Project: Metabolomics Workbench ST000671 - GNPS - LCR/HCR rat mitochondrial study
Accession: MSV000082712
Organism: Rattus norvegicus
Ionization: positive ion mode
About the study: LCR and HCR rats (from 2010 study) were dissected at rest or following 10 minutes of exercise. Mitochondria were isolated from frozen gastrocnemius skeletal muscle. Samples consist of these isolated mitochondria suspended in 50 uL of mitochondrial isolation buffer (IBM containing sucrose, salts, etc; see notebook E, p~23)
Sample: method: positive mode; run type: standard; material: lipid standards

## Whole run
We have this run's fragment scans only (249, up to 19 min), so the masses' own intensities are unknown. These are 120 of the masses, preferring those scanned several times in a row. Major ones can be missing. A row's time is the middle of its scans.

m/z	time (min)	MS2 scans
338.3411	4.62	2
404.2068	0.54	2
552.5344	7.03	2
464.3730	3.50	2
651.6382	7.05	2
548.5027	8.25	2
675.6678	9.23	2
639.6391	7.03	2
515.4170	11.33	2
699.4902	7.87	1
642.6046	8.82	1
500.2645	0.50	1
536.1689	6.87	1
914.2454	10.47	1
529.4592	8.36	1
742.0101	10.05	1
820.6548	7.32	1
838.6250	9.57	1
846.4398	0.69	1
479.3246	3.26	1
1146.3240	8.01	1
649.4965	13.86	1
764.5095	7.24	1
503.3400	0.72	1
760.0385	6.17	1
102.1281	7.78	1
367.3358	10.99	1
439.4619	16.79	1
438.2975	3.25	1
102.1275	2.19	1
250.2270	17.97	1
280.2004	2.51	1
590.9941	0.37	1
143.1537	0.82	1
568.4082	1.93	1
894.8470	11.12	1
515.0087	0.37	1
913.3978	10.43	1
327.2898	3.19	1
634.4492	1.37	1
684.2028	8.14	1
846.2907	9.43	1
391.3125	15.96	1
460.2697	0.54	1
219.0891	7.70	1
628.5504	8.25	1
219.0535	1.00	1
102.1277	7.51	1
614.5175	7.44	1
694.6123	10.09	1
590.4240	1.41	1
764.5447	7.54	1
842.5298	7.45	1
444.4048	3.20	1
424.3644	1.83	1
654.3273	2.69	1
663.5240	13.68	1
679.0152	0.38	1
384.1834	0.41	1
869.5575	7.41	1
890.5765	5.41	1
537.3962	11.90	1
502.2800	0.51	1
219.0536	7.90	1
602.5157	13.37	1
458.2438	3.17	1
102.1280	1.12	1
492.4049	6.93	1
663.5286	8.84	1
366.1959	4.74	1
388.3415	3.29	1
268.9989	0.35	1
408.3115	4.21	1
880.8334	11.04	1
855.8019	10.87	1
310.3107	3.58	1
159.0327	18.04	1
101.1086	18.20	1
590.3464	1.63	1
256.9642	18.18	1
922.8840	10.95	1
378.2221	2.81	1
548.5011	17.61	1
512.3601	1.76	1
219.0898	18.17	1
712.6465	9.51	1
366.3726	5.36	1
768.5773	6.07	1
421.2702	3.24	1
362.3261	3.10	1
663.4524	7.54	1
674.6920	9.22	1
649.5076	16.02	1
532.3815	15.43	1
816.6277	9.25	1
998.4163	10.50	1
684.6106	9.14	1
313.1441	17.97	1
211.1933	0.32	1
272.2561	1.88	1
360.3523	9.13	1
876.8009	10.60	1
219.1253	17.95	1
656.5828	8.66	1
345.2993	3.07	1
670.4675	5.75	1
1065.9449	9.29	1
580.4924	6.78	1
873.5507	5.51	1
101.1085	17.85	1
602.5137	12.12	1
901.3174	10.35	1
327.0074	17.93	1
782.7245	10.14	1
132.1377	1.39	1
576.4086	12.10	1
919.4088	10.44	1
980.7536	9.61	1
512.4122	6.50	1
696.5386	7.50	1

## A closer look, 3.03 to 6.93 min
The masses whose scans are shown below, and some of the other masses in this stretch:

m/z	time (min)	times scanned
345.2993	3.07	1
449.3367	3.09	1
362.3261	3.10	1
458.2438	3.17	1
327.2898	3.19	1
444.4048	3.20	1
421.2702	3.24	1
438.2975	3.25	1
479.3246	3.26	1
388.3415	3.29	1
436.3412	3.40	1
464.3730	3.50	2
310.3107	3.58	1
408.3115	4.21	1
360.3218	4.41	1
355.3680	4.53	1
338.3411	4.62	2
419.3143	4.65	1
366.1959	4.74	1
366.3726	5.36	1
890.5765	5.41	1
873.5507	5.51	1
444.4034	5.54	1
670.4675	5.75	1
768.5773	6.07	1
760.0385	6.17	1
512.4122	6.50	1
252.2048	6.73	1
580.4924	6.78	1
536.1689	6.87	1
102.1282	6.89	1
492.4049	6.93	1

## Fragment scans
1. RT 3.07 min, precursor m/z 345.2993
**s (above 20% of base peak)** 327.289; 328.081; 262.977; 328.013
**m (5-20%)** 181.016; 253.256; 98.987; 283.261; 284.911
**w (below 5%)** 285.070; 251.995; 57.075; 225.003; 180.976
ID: The ion is C20H41O4+. A better scan would help confirm this.

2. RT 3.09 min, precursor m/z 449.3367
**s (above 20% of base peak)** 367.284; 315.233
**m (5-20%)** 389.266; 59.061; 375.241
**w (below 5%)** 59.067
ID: Best ion formula, uncertain: C26H45N2O4+. This ion alone may not settle the call.
Fragment ions:
59.061: C2H7N2+
315.233: C21H31O2+ loss of C5H14N2O2
367.284: C22H39O4+ loss of C4H6N2
389.266: C24H37O4+ loss of C2H8N2

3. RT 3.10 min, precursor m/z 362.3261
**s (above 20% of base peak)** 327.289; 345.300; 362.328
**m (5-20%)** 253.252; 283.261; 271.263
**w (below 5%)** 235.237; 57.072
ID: Likely the lipid MG 17:0 (C20H40O4, [M+NH4]+).
Fragment ions:
253.252: C17H33O+
271.263: C17H35O2+ loss of C3H9NO2
327.289: C20H39O3+ loss of H2O + NH3
345.300: C20H41O4+ loss of NH3
362.328: C20H44NO4+ precursor

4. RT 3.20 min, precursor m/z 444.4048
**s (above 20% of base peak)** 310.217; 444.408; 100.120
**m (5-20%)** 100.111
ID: Best ion formula, uncertain: C26H54NO4+.

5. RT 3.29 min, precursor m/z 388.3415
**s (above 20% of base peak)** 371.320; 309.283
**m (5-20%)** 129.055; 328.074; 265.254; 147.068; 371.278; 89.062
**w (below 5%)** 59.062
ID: Best ion formula, uncertain: C22H46NO4+. This spectrum alone may not be enough to confirm it.

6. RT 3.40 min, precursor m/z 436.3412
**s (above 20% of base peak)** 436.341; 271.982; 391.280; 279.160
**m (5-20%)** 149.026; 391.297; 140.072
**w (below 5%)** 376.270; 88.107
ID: Best ion formula, uncertain: C26H46NO4+. This spectrum alone may not be enough to confirm it.

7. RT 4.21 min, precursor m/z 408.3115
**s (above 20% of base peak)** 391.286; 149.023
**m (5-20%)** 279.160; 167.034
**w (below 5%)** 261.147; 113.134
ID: Ion C24H42NO4+, likely [M+NH4]+ of C24H38O4; structure open. Class: Benzene and substituted derivatives.
Chance of each structure for C24H38O4 [M+NH4]+:
Bis(2-ethylhexyl) terephthalate, CCCCC(CC)COC(=O)c1ccc(C(=O)OCC(CC)CCCC)cc1 0.43
bis(2-ethylhexyl) benzene-1,3-dicarboxylate, CCCCC(CC)COC(=O)c1cccc(C(=O)OCC(CC)CCCC)c1 0.05
other 0.52
Fragment ions:
113.134: C8H17+
149.023: C8H5O3+
167.034: C8H7O4+
279.160: C16H23O4+ loss of C8H19N
391.286: C24H39O4+ loss of NH3

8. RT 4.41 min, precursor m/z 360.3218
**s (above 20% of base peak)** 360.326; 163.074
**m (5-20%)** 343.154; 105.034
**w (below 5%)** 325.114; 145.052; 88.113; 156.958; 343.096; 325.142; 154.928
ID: Best ion formula, uncertain: C22H43NNaO+. This ion alone may not settle the call.

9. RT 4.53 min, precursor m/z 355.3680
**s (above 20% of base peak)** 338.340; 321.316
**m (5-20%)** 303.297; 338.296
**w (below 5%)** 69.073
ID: The ion is C22H47N2O+.
Chance of each structure for C22H46N2O [M+H]+:
CCCCCCCCCCCCCCCCCCC(=O)NCCCN (in silico) 0.05
N-(2-aminoethyl)icosanamide, CCCCCCCCCCCCCCCCCCCC(=O)NCCN 0.05
other 0.90
Fragment ions:
338.340: C22H44NO+ loss of NH3

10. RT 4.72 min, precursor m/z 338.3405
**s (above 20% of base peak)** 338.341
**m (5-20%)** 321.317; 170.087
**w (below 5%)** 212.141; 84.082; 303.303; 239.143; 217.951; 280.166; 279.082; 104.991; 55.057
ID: Ion C22H44NO+, likely [M+H]+ of C22H43NO; structure open.
Fragment ions:
84.082: C5H10N+
303.303: C22H39+ loss of H2O + NH3
321.317: C22H41O+ loss of NH3
338.341: C22H44NO+ precursor

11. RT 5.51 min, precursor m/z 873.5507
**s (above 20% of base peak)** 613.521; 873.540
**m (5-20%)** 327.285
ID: [M+H]+ of PI 37:4, C46H81O13P.
Fragment ions:
613.521: C40H69O4+
873.540: C46H82O13P+ precursor

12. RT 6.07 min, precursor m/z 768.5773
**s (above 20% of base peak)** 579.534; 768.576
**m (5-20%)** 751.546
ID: Best ion formula, uncertain: C40H83NO10P+.
Fragment ions:
579.534: C37H71O4+
751.546: C40H80O10P+ loss of NH3
768.576: C40H83NO10P+ precursor

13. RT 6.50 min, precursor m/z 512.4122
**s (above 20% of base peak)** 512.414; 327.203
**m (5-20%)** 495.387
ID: Ion C26H58NO8+, likely [M+NH4]+ of C26H54O8; structure open. Class: Organooxygen compounds.
Chance of each structure for C26H54O8 [M+NH4]+:
Dodecylheptaglycol, CCCCCCCCCCCCOCCOCCOCCOCCOCCOCCOCCO 0.29
CCCCCCCC(CCCC)OCCOCCOCCOCCOCCOCCOCCO 0.04
other 0.67
Fragment ions:
327.203: C14H31O8+ loss of C12H27N
495.387: C26H55O8+ loss of NH3
512.414: C26H58NO8+ precursor

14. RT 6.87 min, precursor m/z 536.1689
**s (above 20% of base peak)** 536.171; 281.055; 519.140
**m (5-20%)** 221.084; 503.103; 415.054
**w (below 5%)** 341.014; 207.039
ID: Reads as siloxane background ion.

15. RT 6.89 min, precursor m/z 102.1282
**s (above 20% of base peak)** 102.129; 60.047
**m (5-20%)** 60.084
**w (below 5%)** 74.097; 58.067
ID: Best ion formula, uncertain: C6H16N+.

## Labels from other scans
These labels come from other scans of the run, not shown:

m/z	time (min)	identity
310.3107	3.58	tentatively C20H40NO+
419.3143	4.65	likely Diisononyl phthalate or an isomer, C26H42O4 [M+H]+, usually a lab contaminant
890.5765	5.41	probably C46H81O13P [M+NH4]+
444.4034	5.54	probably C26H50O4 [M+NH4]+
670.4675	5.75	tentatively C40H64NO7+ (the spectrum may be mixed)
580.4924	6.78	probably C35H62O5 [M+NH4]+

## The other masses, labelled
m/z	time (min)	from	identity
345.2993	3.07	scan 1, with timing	probably [M+H]+ of the molecule that gives 362.3261 (likely MG 17:0)
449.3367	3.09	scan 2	tentatively C26H45N2O4+
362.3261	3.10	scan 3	likely MG 17:0, C20H40O4 [M+NH4]+
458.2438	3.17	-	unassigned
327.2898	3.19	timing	probably [M+H-H2O]+ of the molecule that gives 362.3261 (likely MG 17:0)
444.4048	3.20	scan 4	tentatively C26H54NO4+
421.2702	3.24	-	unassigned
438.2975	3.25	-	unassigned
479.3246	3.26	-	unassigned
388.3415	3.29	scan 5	tentatively C22H46NO4+
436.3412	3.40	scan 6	tentatively C26H46NO4+
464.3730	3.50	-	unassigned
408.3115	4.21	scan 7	probably C24H38O4 [M+NH4]+
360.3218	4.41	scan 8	tentatively C22H43NNaO+
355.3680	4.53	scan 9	C22H47N2O+
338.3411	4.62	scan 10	probably C22H43NO [M+H]+
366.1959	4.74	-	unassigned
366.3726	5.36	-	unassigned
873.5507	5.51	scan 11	PI 37:4, C46H81O13P [M+H]+
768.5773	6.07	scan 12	tentatively C40H83NO10P+
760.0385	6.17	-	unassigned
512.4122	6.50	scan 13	probably C26H54O8 [M+NH4]+
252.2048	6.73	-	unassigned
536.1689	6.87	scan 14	probably a siloxane background ion
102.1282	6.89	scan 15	tentatively C6H16N+
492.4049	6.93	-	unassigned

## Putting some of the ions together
- At 3.10 min, 3 masses probably come from one molecule, likely MG 17:0 (C20H40O4): 362.3261 [M+NH4]+, 345.2993 [M+H]+ and 327.2898 [M+H-H2O]+.